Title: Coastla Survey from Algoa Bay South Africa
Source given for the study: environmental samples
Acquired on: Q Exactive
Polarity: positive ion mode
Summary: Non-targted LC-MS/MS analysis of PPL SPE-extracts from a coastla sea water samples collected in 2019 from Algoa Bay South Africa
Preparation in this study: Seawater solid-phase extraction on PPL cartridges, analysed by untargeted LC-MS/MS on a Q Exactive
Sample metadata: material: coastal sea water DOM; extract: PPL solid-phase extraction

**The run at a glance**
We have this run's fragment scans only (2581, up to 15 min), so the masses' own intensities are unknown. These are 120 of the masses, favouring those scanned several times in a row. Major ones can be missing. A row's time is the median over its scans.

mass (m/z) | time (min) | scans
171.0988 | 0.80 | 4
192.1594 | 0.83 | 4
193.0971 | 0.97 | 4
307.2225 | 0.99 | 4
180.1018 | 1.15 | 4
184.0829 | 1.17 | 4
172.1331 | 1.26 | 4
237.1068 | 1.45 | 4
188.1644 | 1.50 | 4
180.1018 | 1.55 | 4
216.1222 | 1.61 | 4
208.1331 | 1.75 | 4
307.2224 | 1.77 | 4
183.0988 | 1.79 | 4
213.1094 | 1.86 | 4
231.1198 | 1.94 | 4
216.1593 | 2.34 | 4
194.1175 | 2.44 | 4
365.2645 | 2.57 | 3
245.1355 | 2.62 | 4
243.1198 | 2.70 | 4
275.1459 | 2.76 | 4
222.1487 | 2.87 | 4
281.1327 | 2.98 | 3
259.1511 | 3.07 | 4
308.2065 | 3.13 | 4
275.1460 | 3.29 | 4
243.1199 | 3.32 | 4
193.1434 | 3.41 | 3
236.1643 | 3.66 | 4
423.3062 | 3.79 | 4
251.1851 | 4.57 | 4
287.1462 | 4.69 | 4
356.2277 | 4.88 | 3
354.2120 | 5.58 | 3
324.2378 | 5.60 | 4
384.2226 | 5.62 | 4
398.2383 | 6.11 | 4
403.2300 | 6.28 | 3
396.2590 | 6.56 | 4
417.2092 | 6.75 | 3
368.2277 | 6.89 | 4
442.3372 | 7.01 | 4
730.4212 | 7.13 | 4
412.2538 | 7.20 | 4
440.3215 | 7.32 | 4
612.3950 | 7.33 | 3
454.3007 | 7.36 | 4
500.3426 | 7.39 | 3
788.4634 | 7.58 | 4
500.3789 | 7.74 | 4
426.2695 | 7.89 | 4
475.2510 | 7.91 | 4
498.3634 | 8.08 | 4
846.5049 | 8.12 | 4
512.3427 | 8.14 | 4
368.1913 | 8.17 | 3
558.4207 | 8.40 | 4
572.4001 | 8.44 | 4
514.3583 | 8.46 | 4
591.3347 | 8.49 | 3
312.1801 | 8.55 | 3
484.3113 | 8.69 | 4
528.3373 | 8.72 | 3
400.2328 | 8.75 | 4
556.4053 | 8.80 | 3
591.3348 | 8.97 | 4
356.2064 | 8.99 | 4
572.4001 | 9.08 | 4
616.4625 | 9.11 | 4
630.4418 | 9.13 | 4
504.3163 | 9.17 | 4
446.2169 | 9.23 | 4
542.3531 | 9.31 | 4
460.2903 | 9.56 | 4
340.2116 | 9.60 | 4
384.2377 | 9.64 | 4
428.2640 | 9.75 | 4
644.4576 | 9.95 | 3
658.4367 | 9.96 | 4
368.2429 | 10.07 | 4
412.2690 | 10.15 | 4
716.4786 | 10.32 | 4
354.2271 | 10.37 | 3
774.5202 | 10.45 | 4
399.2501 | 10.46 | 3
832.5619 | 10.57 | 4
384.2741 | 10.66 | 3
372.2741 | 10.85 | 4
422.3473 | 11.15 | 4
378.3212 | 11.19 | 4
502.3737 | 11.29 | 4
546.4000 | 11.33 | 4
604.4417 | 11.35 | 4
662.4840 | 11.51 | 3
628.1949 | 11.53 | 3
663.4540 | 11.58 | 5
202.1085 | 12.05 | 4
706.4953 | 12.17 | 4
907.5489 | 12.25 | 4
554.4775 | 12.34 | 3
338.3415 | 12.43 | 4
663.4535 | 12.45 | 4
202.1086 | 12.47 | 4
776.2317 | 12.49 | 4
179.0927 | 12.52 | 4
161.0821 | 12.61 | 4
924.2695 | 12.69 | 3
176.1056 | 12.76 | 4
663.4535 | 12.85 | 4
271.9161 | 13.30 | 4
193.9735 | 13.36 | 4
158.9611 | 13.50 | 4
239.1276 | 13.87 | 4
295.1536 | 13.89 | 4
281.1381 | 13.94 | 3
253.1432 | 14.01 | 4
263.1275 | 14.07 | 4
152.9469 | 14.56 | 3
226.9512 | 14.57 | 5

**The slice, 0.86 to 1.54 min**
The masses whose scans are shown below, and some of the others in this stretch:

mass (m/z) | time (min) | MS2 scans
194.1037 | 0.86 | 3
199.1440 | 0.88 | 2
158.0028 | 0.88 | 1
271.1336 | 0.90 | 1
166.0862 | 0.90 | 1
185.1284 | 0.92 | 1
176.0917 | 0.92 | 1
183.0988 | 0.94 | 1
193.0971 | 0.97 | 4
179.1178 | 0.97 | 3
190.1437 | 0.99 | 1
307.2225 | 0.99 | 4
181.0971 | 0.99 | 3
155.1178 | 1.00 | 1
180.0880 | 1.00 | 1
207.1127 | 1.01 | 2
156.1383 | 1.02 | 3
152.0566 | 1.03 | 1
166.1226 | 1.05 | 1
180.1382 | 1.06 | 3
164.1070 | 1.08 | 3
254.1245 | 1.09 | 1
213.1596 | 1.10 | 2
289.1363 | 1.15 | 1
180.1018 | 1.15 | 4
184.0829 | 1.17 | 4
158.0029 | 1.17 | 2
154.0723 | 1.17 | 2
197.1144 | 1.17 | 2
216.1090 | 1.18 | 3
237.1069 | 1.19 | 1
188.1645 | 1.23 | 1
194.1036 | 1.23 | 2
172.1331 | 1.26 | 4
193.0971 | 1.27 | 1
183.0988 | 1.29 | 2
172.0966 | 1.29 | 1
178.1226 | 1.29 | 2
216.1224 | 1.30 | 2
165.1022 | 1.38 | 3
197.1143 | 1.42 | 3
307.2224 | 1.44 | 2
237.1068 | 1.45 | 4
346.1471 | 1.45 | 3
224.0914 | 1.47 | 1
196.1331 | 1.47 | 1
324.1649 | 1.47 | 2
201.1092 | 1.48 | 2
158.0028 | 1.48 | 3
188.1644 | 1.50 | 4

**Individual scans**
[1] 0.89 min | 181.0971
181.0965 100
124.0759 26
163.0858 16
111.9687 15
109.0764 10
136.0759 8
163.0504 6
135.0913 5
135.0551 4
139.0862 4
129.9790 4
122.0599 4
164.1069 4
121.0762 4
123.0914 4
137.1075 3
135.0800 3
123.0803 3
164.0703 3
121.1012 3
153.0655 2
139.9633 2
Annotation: Ion formula C9H13N2O2+; adduct and structure open. Confidence 0.99.
Fragment ions: 181.0965 = C9H13N2O2+ (precursor) | 164.0703 = C9H10NO2+ loss of NH3 | 163.0858 = C9H11N2O+ loss of H2O | 153.0655 = C7H9N2O2+ loss of C2H4 | 139.0862 = C7H11N2O+ loss of C2H2O | 137.1075 = C8H13N2+ loss of CO2 | 136.0759 = C8H10NO+ loss of CH3NO | 135.0913 = C8H11N2+ loss of CH2O2 | 135.0551 = C7H7N2O+ loss of C2H6O | 124.0759 = C7H10NO+ loss of C2H3NO | 123.0914 = C7H11N2+ loss of C2H2O2 | 123.0803 = C8H11O+ loss of CH2N2O | 122.0599 = C7H8NO+ loss of C2H5NO | 121.0762 = C7H9N2+ loss of C2H4O2 | 109.0764 = C6H9N2+ loss of C3H4O2

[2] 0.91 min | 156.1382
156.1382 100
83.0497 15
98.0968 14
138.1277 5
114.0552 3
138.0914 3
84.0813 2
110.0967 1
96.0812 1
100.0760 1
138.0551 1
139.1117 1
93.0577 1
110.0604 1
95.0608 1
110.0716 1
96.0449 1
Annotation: Ion C9H18NO+, likely [M+H]+ of C9H17NO; structure open. Confidence 0.82.
Fragment ions: 156.1382 = C9H18NO+ (precursor) | 139.1117 = C9H15O+ loss of NH3 | 138.1277 = C9H16N+ loss of H2O | 110.0967 = C7H12N+ loss of C2H6O | 100.0760 = C5H10NO+ loss of C4H8 | 98.0968 = C6H12N+ loss of C3H6O | 96.0812 = C6H10N+ loss of C3H8O | 84.0813 = C5H10N+ loss of C4H8O | 83.0497 = C5H7O+ loss of C4H11N

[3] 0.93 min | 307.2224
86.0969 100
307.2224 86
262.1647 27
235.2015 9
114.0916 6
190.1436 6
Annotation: Ion formula probably C14H31N2O5+. Confidence 0.50.
Fragment ions: 307.2224 = C14H31N2O5+ (precursor) | 262.1647 = C12H24NO5+ loss of C2H7N | 235.2015 = C11H27N2O3+ loss of C3H4O2 | 190.1436 = C9H20NO3+ loss of C5H11NO2 | 114.0916 = C6H12NO+ loss of C8H19NO4 | 86.0969 = C5H12N+

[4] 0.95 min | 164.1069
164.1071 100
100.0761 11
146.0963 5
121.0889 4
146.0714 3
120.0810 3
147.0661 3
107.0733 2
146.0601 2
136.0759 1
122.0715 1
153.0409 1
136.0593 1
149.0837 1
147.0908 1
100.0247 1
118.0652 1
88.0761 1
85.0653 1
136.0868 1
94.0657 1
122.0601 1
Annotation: Ion C10H14NO+, likely [M+H]+ of C10H13NO; structure open. Confidence 0.83.
Fragment ions: 164.1071 = C10H14NO+ (precursor) | 146.0963 = C10H12N+ loss of H2O | 136.0759 = C8H10NO+ loss of C2H4 | 122.0601 = C7H8NO+ loss of C3H6 | 121.0889 = C8H11N+• | 120.0810 = C8H10N+ loss of C2H4O | 118.0652 = C8H8N+ loss of C2H6O | 107.0733 = C7H9N+• | 100.0761 = C5H10NO+ loss of C5H4 | 94.0657 = C6H8N+ loss of C4H6O | 88.0761 = C4H10NO+ loss of C6H4 | 85.0653 = C5H9O+ loss of C5H5N

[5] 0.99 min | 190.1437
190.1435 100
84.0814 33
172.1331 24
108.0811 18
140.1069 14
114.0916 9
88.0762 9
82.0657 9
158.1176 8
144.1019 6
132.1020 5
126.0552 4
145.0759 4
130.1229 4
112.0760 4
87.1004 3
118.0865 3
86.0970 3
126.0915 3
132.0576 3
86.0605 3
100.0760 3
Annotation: Ion C9H20NO3+, likely [M+H]+ of C9H19NO3; structure open. Confidence 0.91.
Fragment ions: 190.1435 = C9H20NO3+ (precursor) | 172.1331 = C9H18NO2+ loss of H2O | 158.1176 = C8H16NO2+ loss of CH4O | 144.1019 = C7H14NO2+ loss of C2H6O | 140.1069 = C8H14NO+ | 132.1020 = C6H14NO2+ loss of C3H6O | 130.1229 = C7H16NO+ loss of C2H4O2 | 126.0915 = C7H12NO+ | 118.0865 = C5H12NO2+ loss of C4H8O | 114.0916 = C6H12NO+ loss of C3H8O2 | 112.0760 = C6H10NO+ | 108.0811 = C7H10N+ | 100.0760 = C5H10NO+ loss of C4H10O2 | 88.0762 = C4H10NO+ loss of C5H10O2 | 86.0970 = C5H12N+ loss of C4H8O3 | 86.0605 = C4H8NO+ loss of C5H12O2 | 84.0814 = C5H10N+ loss of C4H10O3 | 82.0657 = C5H8N+

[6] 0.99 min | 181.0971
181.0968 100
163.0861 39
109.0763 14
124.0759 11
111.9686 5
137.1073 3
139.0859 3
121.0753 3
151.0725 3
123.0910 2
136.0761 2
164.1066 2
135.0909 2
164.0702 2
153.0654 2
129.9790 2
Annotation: Ion formula C9H13N2O2+; adduct and structure open. Confidence 1.00.
Fragment ions: 181.0968 = C9H13N2O2+ (precursor) | 164.0702 = C9H10NO2+ loss of NH3 | 163.0861 = C9H11N2O+ loss of H2O | 153.0654 = C7H9N2O2+ loss of C2H4 | 139.0859 = C7H11N2O+ loss of C2H2O | 137.1073 = C8H13N2+ loss of CO2 | 136.0761 = C8H10NO+ loss of CH3NO | 135.0909 = C8H11N2+ loss of CH2O2 | 124.0759 = C7H10NO+ loss of C2H3NO | 123.0910 = C7H11N2+ loss of C2H2O2 | 121.0753 = C7H9N2+ loss of C2H4O2 | 109.0763 = C6H9N2+ loss of C3H4O2

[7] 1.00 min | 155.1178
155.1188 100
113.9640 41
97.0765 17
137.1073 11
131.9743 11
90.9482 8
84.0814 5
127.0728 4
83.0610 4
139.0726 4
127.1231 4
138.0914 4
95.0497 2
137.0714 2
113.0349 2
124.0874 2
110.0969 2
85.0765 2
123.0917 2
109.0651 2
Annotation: Ion formula probably C8H15N2O+.

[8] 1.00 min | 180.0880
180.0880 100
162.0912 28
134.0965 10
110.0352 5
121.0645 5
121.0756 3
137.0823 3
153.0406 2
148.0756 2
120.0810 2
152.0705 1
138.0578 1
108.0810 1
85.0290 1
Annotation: Ion formula probably C7H10N5O+. A better scan would help confirm this.

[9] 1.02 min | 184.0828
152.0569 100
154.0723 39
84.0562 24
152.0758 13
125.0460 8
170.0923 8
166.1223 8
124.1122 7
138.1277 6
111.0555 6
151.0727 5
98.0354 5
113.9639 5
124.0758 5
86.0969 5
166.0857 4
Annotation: Ion formula probably C6H10N5O2+. May be an in-source fragment. Confidence 0.79.
Fragment ions: 154.0723 = C5H8N5O+ loss of CH2O | 152.0569 = C5H6N5O+ loss of CH4O | 125.0460 = C4H5N4O+ loss of C2H5NO | 111.0555 = C5H7N2O+ loss of CH3N3O | 98.0354 = C3H4N3O+ loss of C3H6N2O | 84.0562 = C3H6N3+ loss of C3H4N2O2

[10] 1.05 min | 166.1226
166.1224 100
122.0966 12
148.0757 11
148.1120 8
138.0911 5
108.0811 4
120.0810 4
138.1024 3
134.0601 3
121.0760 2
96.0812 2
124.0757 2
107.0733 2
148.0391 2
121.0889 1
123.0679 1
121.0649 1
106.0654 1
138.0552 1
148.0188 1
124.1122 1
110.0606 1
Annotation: Ion formula C10H16NO+; adduct and structure open. Confidence 0.99.
Fragment ions: 166.1224 = C10H16NO+ (precursor) | 148.1120 = C10H14N+ loss of H2O | 138.0911 = C8H12NO+ loss of C2H4 | 124.1122 = C8H14N+ loss of C2H2O | 124.0757 = C7H10NO+ loss of C3H6 | 123.0679 = C7H9NO+• | 122.0966 = C8H12N+ loss of C2H4O | 121.0889 = C8H11N+• | 121.0649 = C8H9O+ loss of C2H7N | 120.0810 = C8H10N+ loss of C2H6O | 110.0606 = C6H8NO+ loss of C4H8 | 108.0811 = C7H10N+ loss of C3H6O | 107.0733 = C7H9N+• | 106.0654 = C7H8N+ loss of C3H8O | 96.0812 = C6H10N+ loss of C4H6O

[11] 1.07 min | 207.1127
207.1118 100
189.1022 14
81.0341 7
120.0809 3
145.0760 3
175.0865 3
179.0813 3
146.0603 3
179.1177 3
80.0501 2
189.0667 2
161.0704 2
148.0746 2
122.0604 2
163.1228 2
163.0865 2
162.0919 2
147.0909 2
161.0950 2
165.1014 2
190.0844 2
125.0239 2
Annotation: Ion formula C11H15N2O2+; adduct and structure open. Confidence 0.99.
Fragment ions: 207.1118 = C11H15N2O2+ (precursor) | 189.1022 = C11H13N2O+ loss of H2O | 179.1177 = C10H15N2O+ loss of CO | 179.0813 = C9H11N2O2+ loss of C2H4 | 175.0865 = C10H11N2O+ loss of CH4O | 165.1014 = C9H13N2O+ loss of C2H2O | 163.1228 = C10H15N2+ loss of CO2 | 163.0865 = C9H11N2O+ loss of C2H4O | 162.0919 = C10H12NO+ loss of CH3NO | 161.0704 = C9H9N2O+ loss of C2H6O | 147.0909 = C9H11N2+ loss of C2H4O2 | 146.0603 = C9H8NO+ loss of C2H7NO | 145.0760 = C9H9N2+ loss of C2H6O2 | 122.0604 = C7H8NO+ loss of C4H7NO | 120.0809 = C8H10N+ loss of C3H5NO2 | 81.0341 = C5H5O+ loss of C6H10N2O | 80.0501 = C5H6N+ loss of C6H9NO2

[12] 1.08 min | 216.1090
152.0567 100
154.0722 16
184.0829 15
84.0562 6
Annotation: Ion C7H14N5O3+, likely [M+H]+ of C7H13N5O3; structure open. Confidence 0.96.
Chance of each structure for C7H13N5O3 [M+H]+: 0.14 COCNc1nc(O)nc(NCOC)n1 (in silico) | 0.86 other
Fragment ions: 184.0829 = C6H10N5O2+ loss of CH4O | 154.0722 = C5H8N5O+ loss of C2H6O2 | 152.0567 = C5H6N5O+ | 84.0562 = C3H6N3+ loss of C4H8N2O3

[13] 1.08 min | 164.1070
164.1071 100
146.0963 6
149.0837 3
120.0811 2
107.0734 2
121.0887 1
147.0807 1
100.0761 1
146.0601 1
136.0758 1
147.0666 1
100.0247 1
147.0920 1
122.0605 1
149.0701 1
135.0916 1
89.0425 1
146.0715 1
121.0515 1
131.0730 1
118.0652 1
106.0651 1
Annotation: Ion C10H14NO+, likely [M+H]+ of C10H13NO; structure open. Confidence 0.86.
Fragment ions: 164.1071 = C10H14NO+ (precursor) | 149.0837 = C9H11NO+• | 147.0807 = C10H11O+ loss of NH3 | 146.0963 = C10H12N+ loss of H2O | 136.0758 = C8H10NO+ loss of C2H4 | 131.0730 = C9H9N+• | 122.0605 = C7H8NO+ loss of C3H6 | 121.0887 = C8H11N+• | 121.0515 = C7H7NO+• | 120.0811 = C8H10N+ loss of C2H4O | 118.0652 = C8H8N+ loss of C2H6O | 107.0734 = C7H9N+• | 106.0651 = C7H8N+ loss of C3H6O | 100.0761 = C5H10NO+ loss of C5H4

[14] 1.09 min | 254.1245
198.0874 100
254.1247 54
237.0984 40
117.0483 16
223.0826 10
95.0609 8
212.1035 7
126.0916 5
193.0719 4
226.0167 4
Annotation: Ion C10H16N5O3+, likely [M+H]+ of C10H15N5O3; structure open. Confidence 0.84.
Fragment ions: 254.1247 = C10H16N5O3+ (precursor) | 237.0984 = C10H13N4O3+ loss of NH3 | 223.0826 = C9H11N4O3+ loss of CH5N | 212.1035 = C9H14N3O3+ loss of CH2N2 | 198.0874 = C8H12N3O3+ loss of C2H4N2 | 193.0719 = C8H9N4O2+ loss of C2H7NO | 126.0916 = C7H12NO+ loss of C3H4N4O2 | 95.0609 = C5H7N2+ loss of C5H9N3O3

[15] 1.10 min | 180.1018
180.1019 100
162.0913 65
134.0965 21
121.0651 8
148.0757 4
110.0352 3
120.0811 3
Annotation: Ion C10H14NO2+, likely [M+H]+ of C10H13NO2; structure open. Confidence 0.91.
Chance of each structure for C10H13NO2 [M+H]+: 0.10 fusaric acid, CCCCc1ccc(C(=O)O)nc1 | 0.04 3-(5-ethyl-2-pyridinyl)propanoic acid, CCc1ccc(CCC(=O)O)nc1 | 0.86 other
Fragment ions: 180.1019 = C10H14NO2+ (precursor) | 162.0913 = C10H12NO+ loss of H2O | 148.0757 = C9H10NO+ loss of CH4O | 134.0965 = C9H12N+ loss of CH2O2 | 121.0651 = C8H9O+ loss of C2H5NO | 120.0811 = C8H10N+ loss of C2H4O2

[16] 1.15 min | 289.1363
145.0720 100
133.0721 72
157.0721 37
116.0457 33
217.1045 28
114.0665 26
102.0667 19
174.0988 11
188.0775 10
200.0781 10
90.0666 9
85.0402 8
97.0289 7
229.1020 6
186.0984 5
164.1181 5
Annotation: Ion formula C8H17N8O4+; adduct and structure open. Confidence 0.98.
Fragment ions: 217.1045 = C6H13N6O3+ loss of C2H4N2O | 200.0781 = C6H10N5O3+ loss of C2H7N3O | 188.0775 = C5H10N5O3+ loss of C3H7N3O | 186.0984 = C6H12N5O2+ loss of C2H5N3O2 | 174.0988 = C5H12N5O2+ loss of C3H5N3O2 | 157.0721 = C5H9N4O2+ loss of C3H8N4O2 | 145.0720 = C4H9N4O2+ loss of C4H8N4O2 | 116.0457 = C3H6N3O2+ loss of C5H11N5O2 | 114.0665 = C4H8N3O+ loss of C4H9N5O3 | 102.0667 = C3H8N3O+ loss of C5H9N5O3 | 85.0402 = C3H5N2O+

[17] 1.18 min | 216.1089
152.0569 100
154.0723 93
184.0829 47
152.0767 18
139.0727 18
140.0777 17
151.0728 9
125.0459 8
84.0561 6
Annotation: Ion C7H14N5O3+, likely [M+H]+ of C7H13N5O3; structure open. Confidence 0.96.
Chance of each structure for C7H13N5O3 [M+H]+: 0.14 COCNc1nc(O)nc(NCOC)n1 (in silico) | 0.86 other
Fragment ions: 184.0829 = C6H10N5O2+ loss of CH4O | 154.0723 = C5H8N5O+ loss of C2H6O2 | 152.0569 = C5H6N5O+ | 125.0459 = C4H5N4O+ loss of C3H9NO2 | 84.0561 = C3H6N3+ loss of C4H8N2O3

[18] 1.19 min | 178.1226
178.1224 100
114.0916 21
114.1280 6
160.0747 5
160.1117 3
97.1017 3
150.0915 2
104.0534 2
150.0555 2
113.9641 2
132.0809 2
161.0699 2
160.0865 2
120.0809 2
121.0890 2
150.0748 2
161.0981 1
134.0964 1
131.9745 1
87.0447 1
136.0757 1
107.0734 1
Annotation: Ion formula C11H16NO+; adduct and structure open. Confidence 1.00.
Fragment ions: 178.1224 = C11H16NO+ (precursor) | 160.1117 = C11H14N+ loss of H2O | 150.0915 = C9H12NO+ loss of C2H4 | 136.0757 = C8H10NO+ loss of C3H6 | 134.0964 = C9H12N+ loss of C2H4O | 132.0809 = C9H10N+ loss of C2H6O | 120.0809 = C8H10N+ loss of C3H6O | 114.0916 = C6H12NO+ loss of C5H4 | 97.1017 = C7H13+ loss of C4H3NO

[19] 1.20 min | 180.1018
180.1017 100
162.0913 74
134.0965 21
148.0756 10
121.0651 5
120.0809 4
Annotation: Ion C10H14NO2+, likely [M+H]+ of C10H13NO2; structure open. Confidence 0.92.
Chance of each structure for C10H13NO2 [M+H]+: 0.10 fusaric acid, CCCCc1ccc(C(=O)O)nc1 | 0.04 3-(5-ethyl-2-pyridinyl)propanoic acid, CCc1ccc(CCC(=O)O)nc1 | 0.86 other
Fragment ions: 180.1017 = C10H14NO2+ (precursor) | 162.0913 = C10H12NO+ loss of H2O | 148.0756 = C9H10NO+ loss of CH4O | 134.0965 = C9H12N+ loss of CH2O2 | 121.0651 = C8H9O+ loss of C2H5NO | 120.0809 = C8H10N+ loss of C2H4O2

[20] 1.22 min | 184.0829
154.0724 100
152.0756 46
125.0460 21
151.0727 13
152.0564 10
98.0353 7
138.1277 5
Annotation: Ion formula C6H10N5O2+; adduct and structure open. May be an in-source fragment. Confidence 0.91.
Fragment ions: 154.0724 = C5H8N5O+ loss of CH2O | 152.0564 = C5H6N5O+ loss of CH4O | 125.0460 = C4H5N4O+ loss of C2H5NO | 98.0353 = C3H4N3O+ loss of C3H6N2O

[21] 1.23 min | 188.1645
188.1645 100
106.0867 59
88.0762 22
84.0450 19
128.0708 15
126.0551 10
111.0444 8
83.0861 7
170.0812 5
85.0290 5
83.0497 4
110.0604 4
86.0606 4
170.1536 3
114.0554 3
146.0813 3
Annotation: Ion C10H22NO2+, likely [M+H]+ of C10H21NO2; structure open. Confidence 0.98.
Chance of each structure for C10H21NO2 [M+H]+: 0.13 Cyclohexyldiethanolamine, OCCN(CCO)C1CCCCC1 | 0.87 other
Fragment ions: 188.1645 = C10H22NO2+ (precursor) | 170.1536 = C10H20NO+ loss of H2O | 106.0867 = C4H12NO2+ loss of C6H10 | 88.0762 = C4H10NO+ loss of C6H12O | 86.0606 = C4H8NO+ loss of C6H14O | 85.0290 = C4H5O2+ | 84.0450 = C4H6NO+ | 83.0861 = C6H11+ loss of C4H11NO2 | 83.0497 = C5H7O+

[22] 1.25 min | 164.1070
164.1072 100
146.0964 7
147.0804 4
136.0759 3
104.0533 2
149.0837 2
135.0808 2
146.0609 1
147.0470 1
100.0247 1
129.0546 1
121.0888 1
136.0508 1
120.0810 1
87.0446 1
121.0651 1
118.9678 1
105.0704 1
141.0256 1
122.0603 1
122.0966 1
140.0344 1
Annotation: Ion C10H14NO+, likely [M+H]+ of C10H13NO; structure open. Confidence 0.77.
Chance of each structure for C10H13NO [M+H]+: 0.18 Methcathinone, CNC(C)C(=O)c1ccccc1 | 0.82 other
Fragment ions: 164.1072 = C10H14NO+ (precursor) | 149.0837 = C9H11NO+• | 147.0804 = C10H11O+ loss of NH3 | 146.0964 = C10H12N+ loss of H2O | 136.0759 = C8H10NO+ loss of C2H4 | 135.0808 = C9H11O+ loss of CH3N | 122.0966 = C8H12N+ loss of C2H2O | 122.0603 = C7H8NO+ loss of C3H6 | 121.0888 = C8H11N+• | 121.0651 = C8H9O+ loss of C2H5N | 120.0810 = C8H10N+ loss of C2H4O | 105.0704 = C8H9+ loss of C2H5NO

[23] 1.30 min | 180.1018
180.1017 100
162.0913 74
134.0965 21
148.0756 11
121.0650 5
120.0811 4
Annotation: Ion C10H14NO2+, likely [M+H]+ of C10H13NO2; structure open. Confidence 0.93.
Chance of each structure for C10H13NO2 [M+H]+: 0.10 fusaric acid, CCCCc1ccc(C(=O)O)nc1 | 0.04 3-(5-ethyl-2-pyridinyl)propanoic acid, CCc1ccc(CCC(=O)O)nc1 | 0.86 other
Fragment ions: 180.1017 = C10H14NO2+ (precursor) | 162.0913 = C10H12NO+ loss of H2O | 148.0756 = C9H10NO+ loss of CH4O | 134.0965 = C9H12N+ loss of CH2O2 | 121.0650 = C8H9O+ loss of C2H5NO | 120.0811 = C8H10N+ loss of C2H4O2

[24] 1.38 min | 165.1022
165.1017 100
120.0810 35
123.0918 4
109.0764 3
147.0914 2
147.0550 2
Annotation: Ion C9H13N2O+, likely [M+H]+ of C9H12N2O; structure open. Confidence 0.77.
Chance of each structure for C9H12N2O [M+H]+: 0.36 NC(=O)C(N)Cc1ccccc1 | 0.64 other
Fragment ions: 165.1017 = C9H13N2O+ (precursor) | 147.0914 = C9H11N2+ loss of H2O | 123.0918 = C7H11N2+ loss of C2H2O | 120.0810 = C8H10N+ loss of CH3NO | 109.0764 = C6H9N2+ loss of C3H4O

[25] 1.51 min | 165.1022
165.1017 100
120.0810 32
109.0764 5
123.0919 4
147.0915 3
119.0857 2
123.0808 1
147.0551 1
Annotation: Ion C9H13N2O+, likely [M+H]+ of C9H12N2O; structure open. Confidence 0.77.
Chance of each structure for C9H12N2O [M+H]+: 0.36 NC(=O)C(N)Cc1ccccc1 | 0.64 other
Fragment ions: 165.1017 = C9H13N2O+ (precursor) | 147.0915 = C9H11N2+ loss of H2O | 123.0919 = C7H11N2+ loss of C2H2O | 123.0808 = C8H11O+ loss of CH2N2 | 120.0810 = C8H10N+ loss of CH3NO | 109.0764 = C6H9N2+ loss of C3H4O

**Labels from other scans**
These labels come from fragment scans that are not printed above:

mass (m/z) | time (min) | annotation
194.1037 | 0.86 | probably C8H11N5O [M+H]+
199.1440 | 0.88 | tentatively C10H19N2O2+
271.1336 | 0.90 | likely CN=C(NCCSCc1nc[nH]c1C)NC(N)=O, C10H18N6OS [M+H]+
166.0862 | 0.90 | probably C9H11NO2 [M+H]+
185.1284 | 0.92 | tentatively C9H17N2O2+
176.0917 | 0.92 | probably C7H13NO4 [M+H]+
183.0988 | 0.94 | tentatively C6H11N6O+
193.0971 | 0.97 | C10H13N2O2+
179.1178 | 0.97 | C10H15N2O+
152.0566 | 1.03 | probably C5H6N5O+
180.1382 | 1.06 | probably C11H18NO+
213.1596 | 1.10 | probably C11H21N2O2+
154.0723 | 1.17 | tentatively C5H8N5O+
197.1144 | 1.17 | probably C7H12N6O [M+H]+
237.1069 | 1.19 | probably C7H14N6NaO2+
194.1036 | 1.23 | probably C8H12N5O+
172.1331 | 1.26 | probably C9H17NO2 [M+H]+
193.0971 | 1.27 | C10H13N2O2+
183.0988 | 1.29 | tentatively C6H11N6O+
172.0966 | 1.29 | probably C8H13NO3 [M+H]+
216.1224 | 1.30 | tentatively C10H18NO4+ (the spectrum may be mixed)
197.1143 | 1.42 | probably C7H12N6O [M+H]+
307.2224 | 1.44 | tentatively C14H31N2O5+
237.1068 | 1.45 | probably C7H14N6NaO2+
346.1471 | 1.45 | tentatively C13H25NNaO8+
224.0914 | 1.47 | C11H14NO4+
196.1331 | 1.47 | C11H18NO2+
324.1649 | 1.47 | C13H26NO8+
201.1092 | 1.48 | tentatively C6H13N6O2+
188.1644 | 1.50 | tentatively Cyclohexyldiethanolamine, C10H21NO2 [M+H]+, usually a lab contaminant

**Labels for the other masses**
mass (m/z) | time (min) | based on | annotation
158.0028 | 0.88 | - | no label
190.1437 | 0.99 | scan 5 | probably C9H19NO3 [M+H]+
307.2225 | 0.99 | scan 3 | tentatively C14H31N2O5+
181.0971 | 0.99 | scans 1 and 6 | C9H13N2O2+
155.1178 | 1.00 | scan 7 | tentatively C8H15N2O+
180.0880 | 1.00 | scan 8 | tentatively C7H10N5O+
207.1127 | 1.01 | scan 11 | C11H15N2O2+
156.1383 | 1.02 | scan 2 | probably C9H17NO [M+H]+
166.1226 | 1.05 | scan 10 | C10H16NO+
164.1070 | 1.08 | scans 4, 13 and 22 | probably C10H13NO [M+H]+
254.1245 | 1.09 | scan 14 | probably C10H15N5O3 [M+H]+
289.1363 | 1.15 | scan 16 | C8H17N8O4+
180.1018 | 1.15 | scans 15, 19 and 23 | probably C10H13NO2 [M+H]+
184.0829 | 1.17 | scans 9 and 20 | tentatively C6H10N5O2+
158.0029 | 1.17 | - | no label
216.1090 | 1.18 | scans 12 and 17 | probably C7H13N5O3 [M+H]+
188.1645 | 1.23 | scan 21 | probably C10H21NO2 [M+H]+
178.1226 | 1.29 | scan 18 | C11H16NO+
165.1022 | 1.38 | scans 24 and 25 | probably C9H12N2O [M+H]+
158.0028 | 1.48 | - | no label